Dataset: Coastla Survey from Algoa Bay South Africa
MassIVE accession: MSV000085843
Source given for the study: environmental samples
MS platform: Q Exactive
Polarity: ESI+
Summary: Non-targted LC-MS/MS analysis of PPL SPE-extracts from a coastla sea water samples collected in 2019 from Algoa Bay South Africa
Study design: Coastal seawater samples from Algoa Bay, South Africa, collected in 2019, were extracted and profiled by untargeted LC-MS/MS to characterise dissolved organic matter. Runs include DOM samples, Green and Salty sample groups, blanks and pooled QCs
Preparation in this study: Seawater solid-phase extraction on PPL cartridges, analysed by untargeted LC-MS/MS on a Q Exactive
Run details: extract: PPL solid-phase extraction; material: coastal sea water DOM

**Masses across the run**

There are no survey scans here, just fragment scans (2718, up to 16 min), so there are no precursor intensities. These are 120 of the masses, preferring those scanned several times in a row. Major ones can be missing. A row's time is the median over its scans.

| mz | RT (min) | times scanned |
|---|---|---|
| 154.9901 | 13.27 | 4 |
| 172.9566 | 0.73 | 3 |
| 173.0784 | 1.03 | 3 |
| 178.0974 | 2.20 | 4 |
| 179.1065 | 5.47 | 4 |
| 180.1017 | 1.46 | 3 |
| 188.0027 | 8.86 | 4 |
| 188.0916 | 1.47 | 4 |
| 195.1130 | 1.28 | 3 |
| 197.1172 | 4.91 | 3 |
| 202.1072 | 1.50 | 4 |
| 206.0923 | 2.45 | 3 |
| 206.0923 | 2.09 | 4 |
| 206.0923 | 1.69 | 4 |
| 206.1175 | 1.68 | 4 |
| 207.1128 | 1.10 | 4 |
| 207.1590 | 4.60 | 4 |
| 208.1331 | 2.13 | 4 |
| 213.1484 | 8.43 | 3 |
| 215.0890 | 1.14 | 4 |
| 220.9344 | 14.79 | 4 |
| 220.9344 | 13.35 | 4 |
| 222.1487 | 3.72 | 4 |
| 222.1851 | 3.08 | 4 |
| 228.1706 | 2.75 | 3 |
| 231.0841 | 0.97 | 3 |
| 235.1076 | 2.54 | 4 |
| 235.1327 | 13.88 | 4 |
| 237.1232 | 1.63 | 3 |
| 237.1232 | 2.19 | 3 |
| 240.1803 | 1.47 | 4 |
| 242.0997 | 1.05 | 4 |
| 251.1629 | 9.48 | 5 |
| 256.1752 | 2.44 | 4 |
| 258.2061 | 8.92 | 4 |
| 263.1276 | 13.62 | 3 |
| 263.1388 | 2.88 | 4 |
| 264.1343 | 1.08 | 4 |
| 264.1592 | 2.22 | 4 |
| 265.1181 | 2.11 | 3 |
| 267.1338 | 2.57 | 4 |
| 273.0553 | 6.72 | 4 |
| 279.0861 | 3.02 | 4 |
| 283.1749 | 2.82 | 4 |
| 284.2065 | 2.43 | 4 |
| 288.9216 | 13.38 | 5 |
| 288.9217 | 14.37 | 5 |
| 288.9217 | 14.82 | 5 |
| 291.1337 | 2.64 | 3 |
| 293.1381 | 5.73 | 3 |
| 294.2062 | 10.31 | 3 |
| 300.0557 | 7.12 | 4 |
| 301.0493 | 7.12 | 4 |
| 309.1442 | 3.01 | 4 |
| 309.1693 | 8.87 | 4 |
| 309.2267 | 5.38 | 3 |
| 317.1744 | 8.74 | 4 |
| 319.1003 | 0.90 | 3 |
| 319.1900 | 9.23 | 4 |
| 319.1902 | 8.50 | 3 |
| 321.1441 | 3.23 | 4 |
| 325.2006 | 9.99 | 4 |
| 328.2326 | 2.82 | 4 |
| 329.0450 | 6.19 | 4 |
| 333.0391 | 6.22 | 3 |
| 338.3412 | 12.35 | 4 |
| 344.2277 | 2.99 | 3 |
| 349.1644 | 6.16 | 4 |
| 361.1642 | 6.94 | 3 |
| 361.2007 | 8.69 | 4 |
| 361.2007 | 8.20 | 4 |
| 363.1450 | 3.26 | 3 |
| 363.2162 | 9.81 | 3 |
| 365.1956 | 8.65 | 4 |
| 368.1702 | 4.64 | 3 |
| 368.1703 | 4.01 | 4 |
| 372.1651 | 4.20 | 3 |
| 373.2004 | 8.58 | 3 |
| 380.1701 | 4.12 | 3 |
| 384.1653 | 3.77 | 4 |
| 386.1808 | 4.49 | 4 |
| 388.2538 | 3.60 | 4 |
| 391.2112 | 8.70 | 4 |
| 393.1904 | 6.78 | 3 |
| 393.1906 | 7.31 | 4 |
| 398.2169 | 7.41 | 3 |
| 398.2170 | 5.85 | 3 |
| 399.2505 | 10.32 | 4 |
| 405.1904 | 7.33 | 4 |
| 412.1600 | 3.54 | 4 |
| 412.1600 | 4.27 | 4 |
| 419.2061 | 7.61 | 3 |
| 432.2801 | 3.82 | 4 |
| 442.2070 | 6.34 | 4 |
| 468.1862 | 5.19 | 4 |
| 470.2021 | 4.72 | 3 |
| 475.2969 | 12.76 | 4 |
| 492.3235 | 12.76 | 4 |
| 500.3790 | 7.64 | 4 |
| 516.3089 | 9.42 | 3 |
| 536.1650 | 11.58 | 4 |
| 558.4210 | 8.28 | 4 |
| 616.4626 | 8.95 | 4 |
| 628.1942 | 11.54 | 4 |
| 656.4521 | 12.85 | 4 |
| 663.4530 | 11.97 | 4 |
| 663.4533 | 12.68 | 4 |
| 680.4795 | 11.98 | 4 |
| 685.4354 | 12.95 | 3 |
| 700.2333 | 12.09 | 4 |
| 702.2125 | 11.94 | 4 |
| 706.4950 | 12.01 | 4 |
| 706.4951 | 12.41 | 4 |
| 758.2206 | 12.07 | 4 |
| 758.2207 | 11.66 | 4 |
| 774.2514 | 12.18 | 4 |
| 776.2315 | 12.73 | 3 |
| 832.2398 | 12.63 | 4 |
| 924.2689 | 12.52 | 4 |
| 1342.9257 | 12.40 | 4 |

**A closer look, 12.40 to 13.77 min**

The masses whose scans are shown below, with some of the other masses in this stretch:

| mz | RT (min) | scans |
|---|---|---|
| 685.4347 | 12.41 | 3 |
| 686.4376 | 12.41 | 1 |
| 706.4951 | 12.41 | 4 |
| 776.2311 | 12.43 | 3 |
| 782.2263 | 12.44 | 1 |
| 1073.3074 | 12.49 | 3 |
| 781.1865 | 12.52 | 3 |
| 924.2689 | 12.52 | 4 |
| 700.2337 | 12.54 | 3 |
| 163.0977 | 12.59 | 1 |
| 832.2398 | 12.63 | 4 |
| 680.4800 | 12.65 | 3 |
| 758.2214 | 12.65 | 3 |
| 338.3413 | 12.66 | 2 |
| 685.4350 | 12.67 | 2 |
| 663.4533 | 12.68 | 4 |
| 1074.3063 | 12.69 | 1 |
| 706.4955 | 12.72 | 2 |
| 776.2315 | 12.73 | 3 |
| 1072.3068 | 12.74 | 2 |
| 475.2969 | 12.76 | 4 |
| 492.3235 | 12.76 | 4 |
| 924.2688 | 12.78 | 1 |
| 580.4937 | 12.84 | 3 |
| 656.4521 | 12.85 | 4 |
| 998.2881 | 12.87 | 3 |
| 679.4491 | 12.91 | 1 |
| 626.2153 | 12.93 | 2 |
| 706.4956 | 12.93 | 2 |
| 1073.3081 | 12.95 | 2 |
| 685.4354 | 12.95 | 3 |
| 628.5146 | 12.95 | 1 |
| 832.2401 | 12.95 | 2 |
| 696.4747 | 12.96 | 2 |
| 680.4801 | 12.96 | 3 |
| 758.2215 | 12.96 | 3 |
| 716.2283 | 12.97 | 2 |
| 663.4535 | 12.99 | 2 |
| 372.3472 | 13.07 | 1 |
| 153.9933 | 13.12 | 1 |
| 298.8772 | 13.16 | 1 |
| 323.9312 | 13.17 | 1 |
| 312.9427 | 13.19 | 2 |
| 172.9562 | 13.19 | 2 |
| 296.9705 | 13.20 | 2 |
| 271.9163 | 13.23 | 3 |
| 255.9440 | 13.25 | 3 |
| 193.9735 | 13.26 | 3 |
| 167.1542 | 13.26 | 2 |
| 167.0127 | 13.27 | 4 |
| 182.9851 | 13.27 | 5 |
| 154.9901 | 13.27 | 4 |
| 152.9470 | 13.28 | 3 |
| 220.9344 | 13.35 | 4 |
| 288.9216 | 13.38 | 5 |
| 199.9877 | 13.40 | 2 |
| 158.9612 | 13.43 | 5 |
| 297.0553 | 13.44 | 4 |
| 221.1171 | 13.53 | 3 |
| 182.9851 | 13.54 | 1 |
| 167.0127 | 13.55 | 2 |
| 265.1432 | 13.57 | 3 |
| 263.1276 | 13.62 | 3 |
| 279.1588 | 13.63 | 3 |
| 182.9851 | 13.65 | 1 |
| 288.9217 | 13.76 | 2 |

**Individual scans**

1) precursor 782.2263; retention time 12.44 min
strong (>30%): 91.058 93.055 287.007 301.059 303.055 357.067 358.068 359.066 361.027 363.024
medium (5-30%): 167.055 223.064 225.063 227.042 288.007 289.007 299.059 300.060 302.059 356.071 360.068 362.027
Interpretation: Small ions: 93.055 C3H9O3+.

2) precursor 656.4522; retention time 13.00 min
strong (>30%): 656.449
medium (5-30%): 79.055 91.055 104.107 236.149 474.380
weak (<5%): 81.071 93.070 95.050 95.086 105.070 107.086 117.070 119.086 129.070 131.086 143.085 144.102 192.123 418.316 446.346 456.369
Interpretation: [M+H]+ of DGTS 29:7, C39H61NO7 (rule-based lipid annotation).
Peak assignments: 656.449 = precursor | 474.380 = C26H52NO6+ | 456.369 = C26H50NO5+ | 418.316 = C22H44NO6+ | 236.149 = C10H22NO5+ | 192.123 = C8H18NO4+ | 144.102 = C7H14NO2+ | 143.085 = C11H11+ | 131.086 = C10H11+ | 129.070 = C10H9+ | 119.086 = C9H11+ | 117.070 = C9H9+ | 107.086 = C8H11+ | 105.070 = C8H9+ | 95.086 = C7H11+ | 95.050 = C6H7O+ | 93.070 = C7H9+ | 91.055 = C7H7+ | 81.071 = C6H9+ | 79.055 = C6H7+

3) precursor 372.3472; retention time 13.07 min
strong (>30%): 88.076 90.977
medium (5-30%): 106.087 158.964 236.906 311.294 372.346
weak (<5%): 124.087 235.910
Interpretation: Ion formula probably C22H46NO3+. This spectrum alone may not be enough to confirm it. Some main peaks are unassigned, so the spectrum may be mixed.

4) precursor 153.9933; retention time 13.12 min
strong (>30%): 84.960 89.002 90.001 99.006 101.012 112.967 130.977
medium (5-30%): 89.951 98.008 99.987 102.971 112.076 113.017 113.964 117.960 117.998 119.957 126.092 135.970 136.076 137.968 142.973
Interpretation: No annotation.

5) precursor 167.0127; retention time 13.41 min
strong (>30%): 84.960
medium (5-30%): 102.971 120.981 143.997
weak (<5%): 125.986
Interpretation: Reads as inorganic or metal-containing ion.

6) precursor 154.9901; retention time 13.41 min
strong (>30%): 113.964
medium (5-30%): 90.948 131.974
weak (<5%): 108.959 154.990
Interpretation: Likely iron adduct ion: FeC4H7N2O+.

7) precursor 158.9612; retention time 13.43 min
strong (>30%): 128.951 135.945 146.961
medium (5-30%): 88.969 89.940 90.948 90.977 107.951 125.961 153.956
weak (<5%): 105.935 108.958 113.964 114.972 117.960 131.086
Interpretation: Reads as inorganic or metal-containing ion.

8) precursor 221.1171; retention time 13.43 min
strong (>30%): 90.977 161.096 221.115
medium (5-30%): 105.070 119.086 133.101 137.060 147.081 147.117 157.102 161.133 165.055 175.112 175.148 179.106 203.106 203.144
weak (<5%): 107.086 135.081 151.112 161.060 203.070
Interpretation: Composition C13H17O3+; not identified further.
Peak assignments: 221.115 = precursor | 203.106 = C13H15O2+ (H2O lost) | 179.106 = C11H15O2+ (C2H2O lost) | 175.112 = C12H15O+ (CH2O2 lost) | 165.055 = C9H9O3+ (C4H8 lost) | 161.060 = C10H9O2+ (C3H8O lost) | 157.102 = C12H13+ (CH2O2 + H2O lost) | 147.117 = C11H15+ (C2H2O3 lost) | 147.081 = C10H11O+ (C3H6O2 lost) | 137.060 = C8H9O2+ (C5H8O lost) | 119.086 = C9H11+ | 107.086 = C8H11+ | 105.070 = C8H9+

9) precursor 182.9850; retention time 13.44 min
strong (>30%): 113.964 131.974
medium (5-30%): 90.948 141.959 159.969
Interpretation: Reads as inorganic or metal-containing ion.

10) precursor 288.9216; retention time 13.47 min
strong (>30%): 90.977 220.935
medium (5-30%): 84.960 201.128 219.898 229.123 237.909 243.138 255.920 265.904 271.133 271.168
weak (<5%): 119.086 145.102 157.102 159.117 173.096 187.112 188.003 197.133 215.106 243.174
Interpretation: Reads as inorganic or metal-containing ion. This scan alone may not settle the call.

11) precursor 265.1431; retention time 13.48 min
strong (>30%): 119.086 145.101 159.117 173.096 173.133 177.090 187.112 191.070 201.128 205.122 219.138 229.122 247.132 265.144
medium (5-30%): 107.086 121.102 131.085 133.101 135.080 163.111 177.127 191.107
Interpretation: Likely formula C15H20O4 ([M+H]+, ion C15H21O4+).
Possible structures (probability): 0.22 CC(C(=O)O)=C1CCC2(C)CCC(=O)C(C)C2C1=O as [M+H]+ | 0.04 artemisinin, CC1CCC2C(C)C(=O)OC3OC4(C)CCC1C32OO4 as [M+H-H2O]+ | 0.74 none of these
Peak assignments: 265.144 = precursor | 247.132 = C15H19O3+ (H2O lost) | 229.122 = C15H17O2+ (2 H2O lost) | 219.138 = C14H19O2+ (CH2O2 lost) | 205.122 = C13H17O2+ (C2H4O2 lost) | 201.128 = C14H17O+ (CH2O2 + H2O lost) | 191.107 = C12H15O2+ (C3H6O2 lost) | 191.070 = C11H11O3+ (C4H10O lost) | 187.112 = C13H15O+ (C2H6O3 lost) | 177.127 = C12H17O+ (C3H4O3 lost) | 177.090 = C11H13O2+ (C4H8O2 lost) | 173.133 = C13H17+ (C2H4O4 lost) | 163.111 = C11H15O+ | 131.085 = C10H11+ | 119.086 = C9H11+ | 107.086 = C8H11+

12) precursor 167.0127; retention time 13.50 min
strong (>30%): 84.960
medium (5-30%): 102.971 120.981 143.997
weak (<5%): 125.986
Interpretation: Reads as inorganic or metal-containing ion.

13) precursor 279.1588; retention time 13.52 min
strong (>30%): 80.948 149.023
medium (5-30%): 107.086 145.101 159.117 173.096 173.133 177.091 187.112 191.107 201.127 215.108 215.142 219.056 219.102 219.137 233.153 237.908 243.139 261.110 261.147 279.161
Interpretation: Likely formula C16H22O4 ([M+H]+, ion C16H23O4+).
Peak assignments: 279.161 = precursor | 243.139 = C16H19O2+ (2 H2O lost) | 233.153 = C15H21O2+ (CH2O2 lost) | 219.137 = C14H19O2+ (C2H4O2 lost) | 219.102 = C13H15O3+ (C3H8O lost) | 215.142 = C15H19O+ (CH2O2 + H2O lost) | 215.108 = C14H15O2+ | 201.127 = C14H17O+ (C2H6O3 lost) | 191.107 = C12H15O2+ (C4H8O2 lost) | 187.112 = C13H15O+ (C3H8O3 lost) | 177.091 = C11H13O2+ | 173.133 = C13H17+ | 149.023 = C8H5O3+ | 107.086 = C8H11+

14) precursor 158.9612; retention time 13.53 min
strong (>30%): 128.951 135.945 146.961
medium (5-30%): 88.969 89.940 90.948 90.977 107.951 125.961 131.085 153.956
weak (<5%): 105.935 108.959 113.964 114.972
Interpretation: Reads as inorganic or metal-containing ion.

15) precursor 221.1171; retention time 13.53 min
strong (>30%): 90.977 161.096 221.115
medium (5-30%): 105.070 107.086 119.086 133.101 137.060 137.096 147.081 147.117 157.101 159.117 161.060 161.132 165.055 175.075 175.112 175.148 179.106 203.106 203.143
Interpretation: Composition C13H17O3+; not identified further.
Peak assignments: 221.115 = precursor | 203.106 = C13H15O2+ (H2O lost) | 179.106 = C11H15O2+ (C2H2O lost) | 175.112 = C12H15O+ (CH2O2 lost) | 175.075 = C11H11O2+ (C2H6O lost) | 165.055 = C9H9O3+ (C4H8 lost) | 161.060 = C10H9O2+ (C3H8O lost) | 157.101 = C12H13+ (CH2O2 + H2O lost) | 147.117 = C11H15+ (C2H2O3 lost) | 147.081 = C10H11O+ (C3H6O2 lost) | 137.096 = C9H13O+ (C4H4O2 lost) | 137.060 = C8H9O2+ (C5H8O lost) | 119.086 = C9H11+ | 107.086 = C8H11+ | 105.070 = C8H9+

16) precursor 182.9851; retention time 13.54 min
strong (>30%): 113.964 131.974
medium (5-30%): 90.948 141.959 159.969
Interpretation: Reads as inorganic or metal-containing ion. This scan alone may not settle the call.

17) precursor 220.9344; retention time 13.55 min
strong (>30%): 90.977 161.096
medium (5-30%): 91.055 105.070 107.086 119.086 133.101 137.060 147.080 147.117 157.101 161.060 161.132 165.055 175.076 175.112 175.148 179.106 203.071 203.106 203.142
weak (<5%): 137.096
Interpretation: Unassigned.

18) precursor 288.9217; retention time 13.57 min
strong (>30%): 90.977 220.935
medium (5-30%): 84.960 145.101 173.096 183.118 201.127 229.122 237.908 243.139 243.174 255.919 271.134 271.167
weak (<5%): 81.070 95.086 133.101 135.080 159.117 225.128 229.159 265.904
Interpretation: Reads as inorganic or metal-containing ion. This scan alone may not settle the call.

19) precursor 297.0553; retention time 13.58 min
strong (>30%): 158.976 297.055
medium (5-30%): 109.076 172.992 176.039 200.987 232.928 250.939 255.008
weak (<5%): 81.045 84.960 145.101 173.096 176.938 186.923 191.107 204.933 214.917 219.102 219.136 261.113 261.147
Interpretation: [M+H]+ of C14H14Cl2N2O; best candidate, uncertain: imazalil, C=CCOC(Cn1ccnc1)c1ccc(Cl)cc1Cl.
Possible structures for C14H14Cl2N2O [M+H]+ (probability): 0.64 imazalil, C=CCOC(Cn1ccnc1)c1ccc(Cl)cc1Cl | 0.36 none of these
Peak assignments: 297.055 = precursor | 255.008 = C11H9Cl2N2O+ (C3H6 lost) | 200.987 = C9H7Cl2O+ (C5H8N2 lost) | 176.039 = C11H9Cl+• | 172.992 = C8H7Cl2+ | 158.976 = C7H5Cl2+ | 109.076 = C6H9N2+ | 84.960 = CH3Cl2+ | 81.045 = C4H5N2+

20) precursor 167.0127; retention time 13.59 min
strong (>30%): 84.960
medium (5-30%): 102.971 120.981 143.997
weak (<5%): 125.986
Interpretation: Reads as inorganic or metal-containing ion.

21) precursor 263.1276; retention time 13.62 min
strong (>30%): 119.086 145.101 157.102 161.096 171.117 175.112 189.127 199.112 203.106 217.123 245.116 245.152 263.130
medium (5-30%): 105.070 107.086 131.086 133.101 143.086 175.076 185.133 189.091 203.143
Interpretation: Precursor loses CH2O2 to 217.123, C2H4O2 to 203.106, CH2O2 + H2O to 199.112, C2H2O3 to 189.127. Small ions: 171.117 C13H15+, 157.102 C12H13+, 143.086 C11H11+, 131.086 C10H11+, 119.086 C9H11+, 107.086 C8H11+, 105.070 C8H9+.

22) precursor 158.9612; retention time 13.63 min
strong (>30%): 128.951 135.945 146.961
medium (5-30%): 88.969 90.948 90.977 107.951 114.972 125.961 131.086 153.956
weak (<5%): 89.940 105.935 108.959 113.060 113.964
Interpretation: Reads as inorganic or metal-containing ion.

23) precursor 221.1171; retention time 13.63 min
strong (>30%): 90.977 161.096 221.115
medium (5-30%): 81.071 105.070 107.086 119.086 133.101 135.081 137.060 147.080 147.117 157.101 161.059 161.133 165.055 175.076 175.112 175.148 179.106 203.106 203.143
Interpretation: Precursor loses H2O to 203.106, C2H2O to 179.106, CH2O2 to 175.112, C4H8 to 165.055. Small ions: 161.133 C12H17+, 157.101 C12H13+, 147.117 C11H15+, 147.080 C10H11O+, 137.060 C8H9O2+, 119.086 C9H11+, 107.086 C8H11+, 105.070 C8H9+.

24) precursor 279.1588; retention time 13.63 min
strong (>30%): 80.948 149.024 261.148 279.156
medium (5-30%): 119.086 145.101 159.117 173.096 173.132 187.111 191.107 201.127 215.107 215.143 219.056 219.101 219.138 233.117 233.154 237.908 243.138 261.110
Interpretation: Likely formula C16H22O4 ([M+H]+, ion C16H23O4+).
Peak assignments: 279.156 = precursor | 261.148 = C16H21O3+ (H2O lost) | 243.138 = C16H19O2+ (2 H2O lost) | 233.154 = C15H21O2+ (CH2O2 lost) | 233.117 = C14H17O3+ (C2H6O lost) | 219.138 = C14H19O2+ (C2H4O2 lost) | 219.101 = C13H15O3+ (C3H8O lost) | 215.143 = C15H19O+ (CH2O2 + H2O lost) | 215.107 = C14H15O2+ | 201.127 = C14H17O+ (C2H6O3 lost) | 191.107 = C12H15O2+ (C4H8O2 lost) | 187.111 = C13H15O+ (C3H8O3 lost) | 173.132 = C13H17+ | 149.024 = C8H5O3+ | 119.086 = C9H11+

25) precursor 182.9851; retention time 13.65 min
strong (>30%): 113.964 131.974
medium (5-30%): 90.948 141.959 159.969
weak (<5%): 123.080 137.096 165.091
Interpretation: Reads as inorganic or metal-containing ion. This scan alone may not settle the call.

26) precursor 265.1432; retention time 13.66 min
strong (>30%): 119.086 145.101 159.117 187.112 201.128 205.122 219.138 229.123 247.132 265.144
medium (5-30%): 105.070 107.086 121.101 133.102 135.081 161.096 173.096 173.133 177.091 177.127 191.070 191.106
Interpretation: [M+H]+ of C15H20O4; best candidate, uncertain: CC(C(=O)O)=C1CCC2(C)CCC(=O)C(C)C2C1=O.
Possible structures (probability): 0.50 CC(C(=O)O)=C1CCC2(C)CCC(=O)C(C)C2C1=O as [M+H]+ | 0.06 artemisinin, CC1CCC2C(C)C(=O)OC3OC4(C)CCC1C32OO4 as [M+H-H2O]+ | 0.04 Stereumin M, C=C1COC2C(C)C(=O)CC3C(C)CC(=O)C1(O)C32 as [M+H]+ | 0.40 none of these
Peak assignments: 265.144 = precursor | 229.123 = C15H17O2+ (2 H2O lost) | 219.138 = C14H19O2+ (CH2O2 lost) | 205.122 = C13H17O2+ (C2H4O2 lost) | 201.128 = C14H17O+ (CH2O2 + H2O lost) | 191.106 = C12H15O2+ (C3H6O2 lost) | 191.070 = C11H11O3+ (C4H10O lost) | 187.112 = C13H15O+ (C2H6O3 lost) | 177.127 = C12H17O+ (C3H4O3 lost) | 177.091 = C11H13O2+ (C4H8O2 lost) | 173.133 = C13H17+ (C2H4O4 lost) | 119.086 = C9H11+ | 107.086 = C8H11+ | 105.070 = C8H9+

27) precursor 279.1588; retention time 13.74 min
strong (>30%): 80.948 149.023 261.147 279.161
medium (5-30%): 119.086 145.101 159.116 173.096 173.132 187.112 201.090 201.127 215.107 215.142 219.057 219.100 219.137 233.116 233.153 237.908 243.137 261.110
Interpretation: Likely formula C16H22O4 ([M+H]+, ion C16H23O4+).
Peak assignments: 279.161 = precursor | 243.137 = C16H19O2+ (2 H2O lost) | 233.153 = C15H21O2+ (CH2O2 lost) | 215.142 = C15H19O+ (CH2O2 + H2O lost) | 215.107 = C14H15O2+ | 201.127 = C14H17O+ (C2H6O3 lost) | 201.090 = C13H13O2+ | 187.112 = C13H15O+ (C3H8O3 lost) | 173.132 = C13H17+ | 149.023 = C8H5O3+ | 119.086 = C9H11+

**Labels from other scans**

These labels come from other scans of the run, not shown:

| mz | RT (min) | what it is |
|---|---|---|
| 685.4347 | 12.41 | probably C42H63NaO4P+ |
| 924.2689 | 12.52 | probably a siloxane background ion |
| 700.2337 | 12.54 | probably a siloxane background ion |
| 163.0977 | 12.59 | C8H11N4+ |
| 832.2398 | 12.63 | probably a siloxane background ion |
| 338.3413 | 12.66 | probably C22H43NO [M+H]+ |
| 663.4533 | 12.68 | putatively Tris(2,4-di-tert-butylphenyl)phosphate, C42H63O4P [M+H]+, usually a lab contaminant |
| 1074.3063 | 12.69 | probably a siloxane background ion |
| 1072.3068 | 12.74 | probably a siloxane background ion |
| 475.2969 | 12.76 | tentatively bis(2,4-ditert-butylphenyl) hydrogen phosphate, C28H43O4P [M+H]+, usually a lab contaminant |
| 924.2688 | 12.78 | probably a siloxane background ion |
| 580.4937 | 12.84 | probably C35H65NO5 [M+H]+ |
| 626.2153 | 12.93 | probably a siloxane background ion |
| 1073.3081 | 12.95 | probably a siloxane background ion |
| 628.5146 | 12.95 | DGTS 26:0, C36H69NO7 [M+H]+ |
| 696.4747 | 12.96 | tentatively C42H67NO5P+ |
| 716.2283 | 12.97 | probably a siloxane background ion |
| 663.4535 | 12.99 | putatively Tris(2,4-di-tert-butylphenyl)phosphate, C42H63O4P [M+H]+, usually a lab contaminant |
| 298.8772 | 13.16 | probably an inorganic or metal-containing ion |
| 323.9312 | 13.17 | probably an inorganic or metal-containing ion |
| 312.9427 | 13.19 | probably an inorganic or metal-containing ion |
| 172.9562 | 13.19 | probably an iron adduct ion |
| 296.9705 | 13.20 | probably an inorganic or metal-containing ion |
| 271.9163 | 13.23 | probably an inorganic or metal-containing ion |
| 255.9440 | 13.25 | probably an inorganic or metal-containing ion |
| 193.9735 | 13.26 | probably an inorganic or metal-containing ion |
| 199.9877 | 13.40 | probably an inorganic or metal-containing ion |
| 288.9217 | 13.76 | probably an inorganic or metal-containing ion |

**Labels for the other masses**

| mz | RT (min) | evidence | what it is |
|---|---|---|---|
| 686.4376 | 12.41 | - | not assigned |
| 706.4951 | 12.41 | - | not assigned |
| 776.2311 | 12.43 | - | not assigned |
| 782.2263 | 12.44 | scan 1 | not assigned |
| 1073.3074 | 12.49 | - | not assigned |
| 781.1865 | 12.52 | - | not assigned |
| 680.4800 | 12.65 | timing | probably [M+NH4]+ of the molecule that gives 663.4533 (putatively Tris(2,4-di-tert-butylphenyl)phosphate), usually a lab contaminant |
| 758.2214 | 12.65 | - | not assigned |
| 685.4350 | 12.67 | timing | probably [M+Na]+ of the molecule that gives 663.4533 (putatively Tris(2,4-di-tert-butylphenyl)phosphate), usually a lab contaminant |
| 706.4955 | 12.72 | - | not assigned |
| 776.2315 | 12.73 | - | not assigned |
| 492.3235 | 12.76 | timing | probably [M+NH4]+ of the molecule that gives 475.2969 (C28H43O4P), usually a lab contaminant |
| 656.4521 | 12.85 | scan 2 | DGTS 29:7, C39H61NO7 [M+H]+ |
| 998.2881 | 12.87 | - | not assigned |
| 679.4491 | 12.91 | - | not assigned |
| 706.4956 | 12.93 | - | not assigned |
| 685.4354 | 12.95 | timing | probably [M+Na]+ of the molecule that gives 663.4535 (putatively Tris(2,4-di-tert-butylphenyl)phosphate), usually a lab contaminant |
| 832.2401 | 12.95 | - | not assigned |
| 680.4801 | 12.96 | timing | probably [M+NH4]+ of the molecule that gives 663.4535 (putatively Tris(2,4-di-tert-butylphenyl)phosphate), usually a lab contaminant |
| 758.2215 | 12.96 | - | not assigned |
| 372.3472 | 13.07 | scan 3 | tentatively C22H46NO3+ (the spectrum may be mixed) |
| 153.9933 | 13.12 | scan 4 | not assigned |
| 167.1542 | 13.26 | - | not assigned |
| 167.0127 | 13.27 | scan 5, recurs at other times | probably an inorganic or metal-containing ion (perhaps background, or a peak's tail) |
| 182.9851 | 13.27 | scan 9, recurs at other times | probably an inorganic or metal-containing ion (perhaps background, or a peak's tail) |
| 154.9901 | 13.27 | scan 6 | probably an iron adduct ion |
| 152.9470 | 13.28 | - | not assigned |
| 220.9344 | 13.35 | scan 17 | not assigned |
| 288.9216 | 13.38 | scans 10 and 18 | probably an inorganic or metal-containing ion |
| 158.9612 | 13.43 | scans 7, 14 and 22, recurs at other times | probably an inorganic or metal-containing ion (perhaps background, or a peak's tail) |
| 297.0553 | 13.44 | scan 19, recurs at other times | tentatively imazalil, C14H14Cl2N2O [M+H]+ (perhaps background, or a peak's tail) |
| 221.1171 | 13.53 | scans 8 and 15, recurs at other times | C13H17O3+ (perhaps background, or a peak's tail) |
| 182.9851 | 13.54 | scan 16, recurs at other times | probably an inorganic or metal-containing ion (perhaps background, or a peak's tail) |
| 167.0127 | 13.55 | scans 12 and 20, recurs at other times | probably an inorganic or metal-containing ion (perhaps background, or a peak's tail) |
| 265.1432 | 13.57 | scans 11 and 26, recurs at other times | tentatively CC(C(=O)O)=C1CCC2(C)CCC(=O)C(C)C2C1=O, C15H20O4 [M+H]+ (perhaps background, or a peak's tail) |
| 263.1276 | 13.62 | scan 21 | not assigned |
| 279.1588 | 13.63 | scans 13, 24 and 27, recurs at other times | probably C16H22O4 [M+H]+ (perhaps background, or a peak's tail) |
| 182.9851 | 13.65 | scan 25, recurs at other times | probably an inorganic or metal-containing ion (perhaps background, or a peak's tail) |

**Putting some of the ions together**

- At 12.68 min, 3 masses probably come from one molecule, putatively Tris(2,4-di-tert-butylphenyl)phosphate (C42H63O4P), usually a lab contaminant: 663.4533 [M+H]+, 685.4350 [M+Na]+ and 680.4800 [M+NH4]+.
- At 12.76 min, 2 masses probably come from one molecule, tentatively bis(2,4-ditert-butylphenyl) hydrogen phosphate (C28H43O4P), usually a lab contaminant: 475.2969 [M+H]+ and 492.3235 [M+NH4]+.
- At 12.99 min, 3 masses probably come from one molecule, putatively Tris(2,4-di-tert-butylphenyl)phosphate (C42H63O4P), usually a lab contaminant: 663.4535 [M+H]+, 685.4354 [M+Na]+ and 680.4801 [M+NH4]+.